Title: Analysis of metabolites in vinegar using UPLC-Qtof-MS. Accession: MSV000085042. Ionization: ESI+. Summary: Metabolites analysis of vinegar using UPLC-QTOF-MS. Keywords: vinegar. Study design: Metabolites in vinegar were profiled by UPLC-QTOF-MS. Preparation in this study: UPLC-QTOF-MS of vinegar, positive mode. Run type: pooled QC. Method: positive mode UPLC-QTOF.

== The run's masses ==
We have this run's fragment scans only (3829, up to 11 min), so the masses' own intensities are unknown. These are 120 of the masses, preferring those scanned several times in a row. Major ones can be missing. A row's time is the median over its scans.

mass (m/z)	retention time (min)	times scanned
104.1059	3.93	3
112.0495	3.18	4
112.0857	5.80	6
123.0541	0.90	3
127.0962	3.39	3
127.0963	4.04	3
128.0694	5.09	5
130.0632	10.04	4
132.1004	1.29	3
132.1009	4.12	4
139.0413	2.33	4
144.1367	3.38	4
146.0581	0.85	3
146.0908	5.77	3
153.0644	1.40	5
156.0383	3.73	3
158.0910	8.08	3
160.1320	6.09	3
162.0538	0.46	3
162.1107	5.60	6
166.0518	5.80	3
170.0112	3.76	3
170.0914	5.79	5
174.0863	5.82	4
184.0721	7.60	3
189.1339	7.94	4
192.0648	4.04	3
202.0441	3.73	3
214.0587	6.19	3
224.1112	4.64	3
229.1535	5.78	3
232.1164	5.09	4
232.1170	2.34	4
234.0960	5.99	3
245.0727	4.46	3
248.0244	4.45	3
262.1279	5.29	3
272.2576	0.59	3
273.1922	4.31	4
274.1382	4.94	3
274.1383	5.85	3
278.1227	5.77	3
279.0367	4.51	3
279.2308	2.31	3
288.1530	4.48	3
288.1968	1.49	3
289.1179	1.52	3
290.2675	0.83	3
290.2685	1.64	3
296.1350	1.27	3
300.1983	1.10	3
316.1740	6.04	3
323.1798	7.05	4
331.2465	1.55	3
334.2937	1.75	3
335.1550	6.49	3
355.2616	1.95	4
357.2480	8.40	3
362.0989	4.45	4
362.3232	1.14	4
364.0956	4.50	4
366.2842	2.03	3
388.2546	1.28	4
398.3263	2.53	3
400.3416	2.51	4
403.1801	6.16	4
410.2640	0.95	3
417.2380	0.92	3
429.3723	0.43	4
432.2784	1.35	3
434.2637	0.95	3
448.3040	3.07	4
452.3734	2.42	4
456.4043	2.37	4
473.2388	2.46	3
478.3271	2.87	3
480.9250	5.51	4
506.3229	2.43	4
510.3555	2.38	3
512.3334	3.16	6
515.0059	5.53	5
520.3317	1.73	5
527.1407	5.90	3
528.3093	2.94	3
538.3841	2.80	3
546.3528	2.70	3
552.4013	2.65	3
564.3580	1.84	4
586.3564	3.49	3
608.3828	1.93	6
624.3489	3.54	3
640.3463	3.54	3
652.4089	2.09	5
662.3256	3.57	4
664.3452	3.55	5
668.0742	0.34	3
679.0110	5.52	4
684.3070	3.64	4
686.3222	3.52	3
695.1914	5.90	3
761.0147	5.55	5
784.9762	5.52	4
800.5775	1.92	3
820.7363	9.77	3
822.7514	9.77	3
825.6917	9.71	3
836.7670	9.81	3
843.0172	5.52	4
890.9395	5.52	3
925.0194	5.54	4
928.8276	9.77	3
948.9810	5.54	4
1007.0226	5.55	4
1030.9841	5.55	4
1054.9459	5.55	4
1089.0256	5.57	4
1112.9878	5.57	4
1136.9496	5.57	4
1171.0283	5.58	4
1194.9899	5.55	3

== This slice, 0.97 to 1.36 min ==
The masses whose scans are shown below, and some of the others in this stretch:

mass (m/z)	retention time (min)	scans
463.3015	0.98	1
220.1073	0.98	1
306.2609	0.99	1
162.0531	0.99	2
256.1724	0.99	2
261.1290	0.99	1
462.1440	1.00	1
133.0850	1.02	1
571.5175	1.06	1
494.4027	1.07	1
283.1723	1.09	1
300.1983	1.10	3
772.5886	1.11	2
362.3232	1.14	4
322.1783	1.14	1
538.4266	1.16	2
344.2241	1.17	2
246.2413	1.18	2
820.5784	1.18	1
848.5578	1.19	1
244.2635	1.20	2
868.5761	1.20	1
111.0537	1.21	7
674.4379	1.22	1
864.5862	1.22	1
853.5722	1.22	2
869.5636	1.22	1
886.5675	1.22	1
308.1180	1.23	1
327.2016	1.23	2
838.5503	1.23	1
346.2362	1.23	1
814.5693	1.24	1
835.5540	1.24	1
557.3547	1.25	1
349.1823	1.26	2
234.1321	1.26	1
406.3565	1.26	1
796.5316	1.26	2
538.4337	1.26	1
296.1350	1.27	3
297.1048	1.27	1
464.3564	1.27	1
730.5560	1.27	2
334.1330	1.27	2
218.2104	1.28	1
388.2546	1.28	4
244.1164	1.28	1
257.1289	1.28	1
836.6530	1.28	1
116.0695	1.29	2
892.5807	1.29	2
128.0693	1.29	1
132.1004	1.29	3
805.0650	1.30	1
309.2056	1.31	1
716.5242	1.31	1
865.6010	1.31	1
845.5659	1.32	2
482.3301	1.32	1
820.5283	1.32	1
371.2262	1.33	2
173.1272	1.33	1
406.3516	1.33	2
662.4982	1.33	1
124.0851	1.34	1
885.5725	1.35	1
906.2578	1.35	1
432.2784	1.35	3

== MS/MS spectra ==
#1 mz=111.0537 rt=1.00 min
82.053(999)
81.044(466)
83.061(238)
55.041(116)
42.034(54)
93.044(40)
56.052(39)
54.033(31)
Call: Likely formula C5H6N2O ([M+H]+, ion C5H7N2O+). Likely class: Azoles.
Possible structures for C5H6N2O [M+H]+ (probability):
  Imidazole-4-acetaldehyde, O=CCc1c[nH]cn1: 49%
  none of these: 51%
Peak assignments:
  93.044: C5H5N2+ (H2O lost)
  83.061: C4H7N2+ (CO lost)
  81.044: C4H5N2+ (CH2O lost)
  42.034: C2H4N+ (C3H3NO lost)

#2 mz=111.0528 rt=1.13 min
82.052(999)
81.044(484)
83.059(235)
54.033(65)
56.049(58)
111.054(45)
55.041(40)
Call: Likely formula C5H6N2O ([M+H]+, ion C5H7N2O+).
Possible structures for C5H6N2O [M+H]+ (probability):
  Imidazole-4-acetaldehyde, O=CCc1c[nH]cn1: 35%
  none of these: 65%
Peak assignments:
  111.054: C5H7N2O+ (precursor)
  83.059: C4H7N2+ (CO lost)
  81.044: C4H5N2+ (CH2O lost)
  56.049: C3H6N+ (C2HNO lost)
  54.033: C3H4N+ (C2H3NO lost)

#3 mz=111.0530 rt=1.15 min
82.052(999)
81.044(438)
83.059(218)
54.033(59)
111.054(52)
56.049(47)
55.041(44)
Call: Likely formula C5H6N2O ([M+H]+, ion C5H7N2O+).
Possible structures for C5H6N2O [M+H]+ (probability):
  Imidazole-4-acetaldehyde, O=CCc1c[nH]cn1: 35%
  none of these: 65%
Peak assignments:
  111.054: C5H7N2O+ (precursor)
  83.059: C4H7N2+ (CO lost)
  81.044: C4H5N2+ (CH2O lost)
  56.049: C3H6N+ (C2HNO lost)
  54.033: C3H4N+ (C2H3NO lost)

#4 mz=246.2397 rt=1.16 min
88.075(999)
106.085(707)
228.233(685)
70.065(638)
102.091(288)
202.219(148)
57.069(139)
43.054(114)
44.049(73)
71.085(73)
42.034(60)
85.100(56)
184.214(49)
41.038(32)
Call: Composition C14H32NO2+; not identified further.
Peak assignments:
  228.233: C14H30NO+ (H2O lost)
  85.100: C6H13+ (C8H19NO2 lost)
  71.085: C5H11+ (C9H21NO2 lost)
  57.069: C4H9+ (C10H23NO2 lost)
  43.054: C3H7+

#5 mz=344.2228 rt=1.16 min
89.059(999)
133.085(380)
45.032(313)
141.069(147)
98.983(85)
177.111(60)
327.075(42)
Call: C14H30O8, seen as [M+NH4]+; assigned to heptaethylene glycol, OCCOCCOCCOCCOCCOCCOCCO.
Possible structures for C14H30O8 [M+NH4]+ (probability):
  heptaethylene glycol, OCCOCCOCCOCCOCCOCCOCCO: 93%
  none of these: 7%
Peak assignments:
  177.111: C8H17O4+ (*CCOCCOCCOCCO)
  141.069: C11H9+
  133.085: C6H13O3+ (*CCOCCOCCO)
  89.059: C4H9O2+ (*CCOCCO)
  45.032: C2H5O+

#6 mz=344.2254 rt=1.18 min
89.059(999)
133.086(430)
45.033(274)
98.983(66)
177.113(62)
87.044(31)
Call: C14H30O8, seen as [M+NH4]+; assigned to heptaethylene glycol, OCCOCCOCCOCCOCCOCCOCCO.
Possible structures for C14H30O8 [M+NH4]+ (probability):
  heptaethylene glycol, OCCOCCOCCOCCOCCOCCOCCO: 92%
  none of these: 8%
Peak assignments:
  133.086: C6H13O3+ (*CCOCCOCCO)
  89.059: C4H9O2+ (*CCOCCO)
  45.033: C2H5O+

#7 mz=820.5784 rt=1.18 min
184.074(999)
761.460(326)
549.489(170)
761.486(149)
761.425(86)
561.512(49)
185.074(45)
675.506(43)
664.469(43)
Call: The ion is best explained as C47H83NO8P+.
Peak assignments:
  675.506: C41H72O5P+ (C6H11NO3 lost)
  549.489: C35H65O4+

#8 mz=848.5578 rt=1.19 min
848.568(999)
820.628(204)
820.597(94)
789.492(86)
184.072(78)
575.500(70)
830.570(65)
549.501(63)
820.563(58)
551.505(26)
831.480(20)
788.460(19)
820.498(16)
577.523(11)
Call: Neutral losses: CO to 820.563, C3H9N to 789.492. Formula: undetermined. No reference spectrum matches.

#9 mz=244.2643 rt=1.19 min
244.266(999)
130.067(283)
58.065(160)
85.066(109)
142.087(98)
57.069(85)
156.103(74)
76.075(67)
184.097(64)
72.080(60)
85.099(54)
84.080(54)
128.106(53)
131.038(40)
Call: Small ions: 76.075 C3H10NO+, 72.080 C4H10N+, 58.065 C3H8N+, 57.069 C4H9+. Formula: undetermined. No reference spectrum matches.

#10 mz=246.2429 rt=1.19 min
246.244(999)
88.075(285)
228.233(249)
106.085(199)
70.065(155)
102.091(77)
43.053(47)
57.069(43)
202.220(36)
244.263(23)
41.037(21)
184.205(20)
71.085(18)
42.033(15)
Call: Composition C14H32NO2+; not identified further.
Peak assignments:
  246.244: C14H32NO2+ (precursor)
  228.233: C14H30NO+ (H2O lost)
  184.205: C12H26N+ (C2H6O2 lost)
  71.085: C5H11+ (C9H21NO2 lost)
  57.069: C4H9+ (C10H23NO2 lost)
  43.053: C3H7+
  41.037: C3H5+

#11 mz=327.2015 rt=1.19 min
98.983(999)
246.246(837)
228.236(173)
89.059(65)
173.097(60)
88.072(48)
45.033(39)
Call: Best ion formula, uncertain: C14H31O8+. Another ion of the same compound would help confirm this. Some main peaks are unassigned, so the spectrum may be mixed.

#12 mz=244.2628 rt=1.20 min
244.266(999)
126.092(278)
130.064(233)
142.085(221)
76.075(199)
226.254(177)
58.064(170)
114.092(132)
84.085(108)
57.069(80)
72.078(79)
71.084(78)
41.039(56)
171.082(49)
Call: Neutral losses: H2O to 226.254. Small ions: 76.075 C3H10NO+, 71.084 C5H11+, 58.064 C3H8N+, 57.069 C4H9+, 41.039 C3H5+. Formula: undetermined. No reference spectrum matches.

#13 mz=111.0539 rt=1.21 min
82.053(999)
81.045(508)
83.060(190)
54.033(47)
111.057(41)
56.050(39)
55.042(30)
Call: Likely formula C5H6N2O ([M+H]+, ion C5H7N2O+).
Possible structures for C5H6N2O [M+H]+ (probability):
  Imidazole-4-acetaldehyde, O=CCc1c[nH]cn1: 49%
  none of these: 51%
Peak assignments:
  83.060: C4H7N2+ (CO lost)
  81.045: C4H5N2+ (CH2O lost)
  54.033: C3H4N+ (C2H3NO lost)

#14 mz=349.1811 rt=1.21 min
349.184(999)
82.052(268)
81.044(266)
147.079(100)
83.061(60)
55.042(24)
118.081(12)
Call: Composition C14H30NaO8+; not identified further. Another ion of the same compound would help confirm this.

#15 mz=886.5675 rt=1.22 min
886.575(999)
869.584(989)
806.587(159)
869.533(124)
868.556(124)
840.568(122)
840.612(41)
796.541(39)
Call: Neutral losses: H2O to 868.556, CH2O2 to 840.568. Formula: undetermined. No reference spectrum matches.

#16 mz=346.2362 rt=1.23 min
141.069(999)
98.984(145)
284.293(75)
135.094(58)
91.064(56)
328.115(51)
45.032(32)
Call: Best ion formula, uncertain: C21H32NO3+.
Peak assignments:
  141.069: C11H9+

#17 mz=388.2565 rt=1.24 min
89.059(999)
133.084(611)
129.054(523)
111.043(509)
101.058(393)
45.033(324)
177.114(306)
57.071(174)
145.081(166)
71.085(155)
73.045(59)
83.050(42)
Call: Composition C16H38NO9+; not identified further.
Peak assignments:
  133.084: C6H13O3+
  129.054: C6H9O3+
  111.043: C6H7O2+
  101.058: C5H9O2+
  89.059: C4H9O2+
  83.050: C5H7O+
  71.085: C5H11+
  57.071: C4H9+
  45.033: C2H5O+

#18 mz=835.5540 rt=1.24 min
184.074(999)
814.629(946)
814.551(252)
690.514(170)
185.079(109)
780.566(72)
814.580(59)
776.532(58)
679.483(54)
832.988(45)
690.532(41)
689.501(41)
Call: A weak lead: PC 38:8;O, C46H76NO9P, [M+NH4]+.

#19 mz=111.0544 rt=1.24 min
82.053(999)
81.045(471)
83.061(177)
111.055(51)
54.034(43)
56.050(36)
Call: Likely formula C5H6N2O ([M+H]+, ion C5H7N2O+). Likely class: Azoles.
Possible structures for C5H6N2O [M+H]+ (probability):
  Imidazole-4-acetaldehyde, O=CCc1c[nH]cn1: 49%
  none of these: 51%
Peak assignments:
  111.055: C5H7N2O+ (precursor)
  83.061: C4H7N2+ (CO lost)
  81.045: C4H5N2+ (CH2O lost)
  54.034: C3H4N+ (C2H3NO lost)

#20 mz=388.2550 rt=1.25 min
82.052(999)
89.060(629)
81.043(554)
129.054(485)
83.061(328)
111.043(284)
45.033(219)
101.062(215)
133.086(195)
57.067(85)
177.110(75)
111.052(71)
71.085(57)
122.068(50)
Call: Composition C16H38NO9+; not identified further. A better scan would help confirm this.

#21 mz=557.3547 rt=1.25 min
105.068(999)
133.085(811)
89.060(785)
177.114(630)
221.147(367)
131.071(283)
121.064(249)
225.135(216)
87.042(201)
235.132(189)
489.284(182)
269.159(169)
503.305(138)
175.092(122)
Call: Small ions: 89.060 C4H9O2+, 87.042 C4H7O2+. Possible markers: 89.060 (polyethylene glycol unit). Formula: undetermined. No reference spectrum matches.

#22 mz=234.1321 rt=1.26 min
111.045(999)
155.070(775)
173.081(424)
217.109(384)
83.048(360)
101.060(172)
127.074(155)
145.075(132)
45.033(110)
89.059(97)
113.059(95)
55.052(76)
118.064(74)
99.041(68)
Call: Composition C10H20NO5+; not identified further.
Peak assignments:
  173.081: C8H13O4+ (C2H7NO lost)
  155.070: C8H11O3+
  127.074: C7H11O2+ (C3H9NO3 lost)
  113.059: C6H9O2+ (C4H11NO3 lost)
  111.045: C6H7O2+
  101.060: C5H9O2+ (C5H11NO3 lost)
  89.059: C4H9O2+ (C6H11NO3 lost)
  83.048: C5H7O+ (C5H13NO4 lost)
  55.052: C4H7+ (C6H13NO5 lost)
  45.033: C2H5O+ (C8H15NO4 lost)

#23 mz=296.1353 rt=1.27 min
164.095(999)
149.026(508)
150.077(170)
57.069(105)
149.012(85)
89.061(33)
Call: Likely formula C12H17N5O4 ([M+H]+, ion C12H18N5O4+). Likely class: Purine nucleosides.
Peak assignments:
  150.077: C6H8N5+ (C6H10O4 lost)
  57.069: C4H9+

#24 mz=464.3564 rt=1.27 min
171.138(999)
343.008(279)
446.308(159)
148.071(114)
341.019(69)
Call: Tentatively Tetraethylene glycol di(2-ethylhexanoate), CCCCC(CC)C(=O)OCCOCCOCCOCCOC(=O)C(CC)CCCC or a related isomer (C24H46O7, [M+NH4]+).
Possible structures for C24H46O7 [M+NH4]+ (probability):
  Tetraethylene glycol di(2-ethylhexanoate), CCCCC(CC)C(=O)OCCOCCOCCOCCOC(=O)C(CC)CCCC: 33%
  CCCCCCCC(=O)OCCOCCOCCOCCOC(=O)C(CC)CCCC: 3%
  CC(C)CCCCC(=O)OCCOCCOCCOCCOC(=O)CCCCC(C)C: 3%
  none of these: 61%
Peak assignments:
  171.138: C10H19O2+

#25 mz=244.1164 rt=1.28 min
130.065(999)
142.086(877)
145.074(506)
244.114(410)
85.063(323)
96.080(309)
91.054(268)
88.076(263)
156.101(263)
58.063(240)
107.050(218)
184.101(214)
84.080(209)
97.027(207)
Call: Tentative formulas, best first: C11H18NO5+ 0.67. If right, neutral C11H17NO5, [M+H]+. Under C11H18NO5+: peaks explained: 156.101 C8H14NO2+, 142.086 C7H12NO2+, 130.065 C9H8N+, 107.050 C7H7O+, 97.027 C5H5O2+, 96.080 C6H10N+, 91.054 C7H7+, 88.076 C4H10NO+, 85.063 C5H9O+, 84.080 C5H10N+, 58.063 C3H8N+. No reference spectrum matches.

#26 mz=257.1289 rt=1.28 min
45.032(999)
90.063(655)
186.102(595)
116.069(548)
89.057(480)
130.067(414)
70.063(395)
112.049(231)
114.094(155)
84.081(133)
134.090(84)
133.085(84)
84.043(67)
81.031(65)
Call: Small ions: 116.069 C5H10NO2+, 84.081 C5H10N+, 70.063 C4H8N+, 45.032 C2H5O+. Possible markers: 70.063 (proline immonium). Formula: undetermined. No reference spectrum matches.

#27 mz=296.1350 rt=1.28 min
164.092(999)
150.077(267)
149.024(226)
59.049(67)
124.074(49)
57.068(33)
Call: Likely formula C12H17N5O4 ([M+H]+, ion C12H18N5O4+). Likely class: Purine nucleosides.
Peak assignments:
  164.092: C7H10N5+ (C5H8O4 lost)
  150.077: C6H8N5+ (C6H10O4 lost)
  149.024: C8H5O3+ (C4H13N5O lost)
  59.049: C3H7O+

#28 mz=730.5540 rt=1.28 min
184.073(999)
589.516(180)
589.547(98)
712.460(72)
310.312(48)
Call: Tentative formulas, best first: C42H77NNaO7+ 0.10. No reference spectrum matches.

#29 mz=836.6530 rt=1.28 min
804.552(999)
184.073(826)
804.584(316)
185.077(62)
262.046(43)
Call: Formula only (level 4): ion C49H91NO7P+; adduct uncertain.

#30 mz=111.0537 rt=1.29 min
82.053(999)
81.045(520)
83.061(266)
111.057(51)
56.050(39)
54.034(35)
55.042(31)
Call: Likely formula C5H6N2O ([M+H]+, ion C5H7N2O+).
Possible structures for C5H6N2O [M+H]+ (probability):
  Imidazole-4-acetaldehyde, O=CCc1c[nH]cn1: 49%
  none of these: 51%
Peak assignments:
  83.061: C4H7N2+ (CO lost)
  81.045: C4H5N2+ (CH2O lost)

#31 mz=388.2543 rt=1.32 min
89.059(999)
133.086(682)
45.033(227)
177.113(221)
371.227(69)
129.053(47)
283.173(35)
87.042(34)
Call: Composition C16H38NO9+; not identified further. Likely class: Organooxygen compounds.
Peak assignments:
  371.227: C16H35O9+ (NH3 lost)
  133.086: C6H13O3+
  129.053: C6H9O3+
  89.059: C4H9O2+
  45.033: C2H5O+

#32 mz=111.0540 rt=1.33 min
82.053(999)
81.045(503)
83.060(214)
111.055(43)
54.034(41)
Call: Likely formula C5H6N2O ([M+H]+, ion C5H7N2O+).
Possible structures for C5H6N2O [M+H]+ (probability):
  Imidazole-4-acetaldehyde, O=CCc1c[nH]cn1: 49%
  none of these: 51%
Peak assignments:
  111.055: C5H7N2O+ (precursor)
  83.060: C4H7N2+ (CO lost)
  81.045: C4H5N2+ (CH2O lost)
  54.034: C3H4N+ (C2H3NO lost)

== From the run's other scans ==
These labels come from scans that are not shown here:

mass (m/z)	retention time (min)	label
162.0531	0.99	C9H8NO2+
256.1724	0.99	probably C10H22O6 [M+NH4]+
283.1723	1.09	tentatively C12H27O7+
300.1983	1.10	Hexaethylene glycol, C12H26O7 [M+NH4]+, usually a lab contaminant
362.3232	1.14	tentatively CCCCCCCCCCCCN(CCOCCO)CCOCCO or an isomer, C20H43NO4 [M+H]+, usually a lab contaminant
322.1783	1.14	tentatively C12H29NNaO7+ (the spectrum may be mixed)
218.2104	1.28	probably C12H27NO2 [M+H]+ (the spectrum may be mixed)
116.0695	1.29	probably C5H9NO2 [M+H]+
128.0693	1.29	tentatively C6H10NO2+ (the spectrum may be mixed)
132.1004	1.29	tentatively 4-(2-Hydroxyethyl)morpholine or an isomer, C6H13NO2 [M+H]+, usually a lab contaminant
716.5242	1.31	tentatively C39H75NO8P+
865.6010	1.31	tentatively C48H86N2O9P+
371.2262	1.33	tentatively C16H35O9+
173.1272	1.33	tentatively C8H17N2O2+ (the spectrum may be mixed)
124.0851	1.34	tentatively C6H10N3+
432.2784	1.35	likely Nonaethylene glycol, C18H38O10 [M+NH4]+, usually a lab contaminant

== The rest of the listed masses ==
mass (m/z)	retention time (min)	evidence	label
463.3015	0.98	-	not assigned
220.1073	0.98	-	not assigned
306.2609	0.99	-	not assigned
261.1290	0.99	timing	probably [M+Na]+ of the molecule that gives 256.1724 (C10H22O6)
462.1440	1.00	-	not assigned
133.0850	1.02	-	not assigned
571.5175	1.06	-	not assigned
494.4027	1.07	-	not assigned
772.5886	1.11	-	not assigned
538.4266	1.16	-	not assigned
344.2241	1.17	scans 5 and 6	heptaethylene glycol, C14H30O8 [M+NH4]+, usually a lab contaminant
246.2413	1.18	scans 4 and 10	C14H32NO2+
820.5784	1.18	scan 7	C47H83NO8P+
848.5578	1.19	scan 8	not assigned
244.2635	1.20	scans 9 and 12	not assigned
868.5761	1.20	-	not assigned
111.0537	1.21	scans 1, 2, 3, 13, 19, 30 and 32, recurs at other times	probably C5H6N2O [M+H]+ (perhaps background, or a peak's tail)
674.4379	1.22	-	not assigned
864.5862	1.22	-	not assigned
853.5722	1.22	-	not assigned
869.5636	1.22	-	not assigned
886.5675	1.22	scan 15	not assigned
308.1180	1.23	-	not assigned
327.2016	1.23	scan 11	tentatively C14H31O8+ (the spectrum may be mixed)
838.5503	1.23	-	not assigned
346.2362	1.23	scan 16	tentatively C21H32NO3+
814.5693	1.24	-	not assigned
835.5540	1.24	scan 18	tentatively PC 38:8;O, C46H76NO9P [M+NH4]+
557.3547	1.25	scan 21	not assigned
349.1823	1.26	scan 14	probably C14H30NaO8+
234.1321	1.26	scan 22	C10H20NO5+
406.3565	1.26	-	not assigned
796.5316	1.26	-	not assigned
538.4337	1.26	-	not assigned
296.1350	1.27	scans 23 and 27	probably C12H17N5O4 [M+H]+
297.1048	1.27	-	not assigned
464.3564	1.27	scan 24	tentatively Tetraethylene glycol di(2-ethylhexanoate) or an isomer, C24H46O7 [M+NH4]+, usually a lab contaminant
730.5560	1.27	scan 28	not assigned
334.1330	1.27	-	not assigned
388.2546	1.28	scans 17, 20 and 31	C16H38NO9+
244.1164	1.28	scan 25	not assigned
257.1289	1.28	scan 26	not assigned
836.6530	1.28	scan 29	C49H91NO7P+
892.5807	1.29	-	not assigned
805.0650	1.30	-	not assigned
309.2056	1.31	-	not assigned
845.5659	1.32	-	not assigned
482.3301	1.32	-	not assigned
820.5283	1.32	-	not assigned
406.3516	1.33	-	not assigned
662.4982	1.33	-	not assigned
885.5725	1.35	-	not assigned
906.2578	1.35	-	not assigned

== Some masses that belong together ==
- At 0.99 min, 2 masses probably come from one molecule, C10H22O6: 256.1724 [M+NH4]+ and 261.1290 [M+Na]+.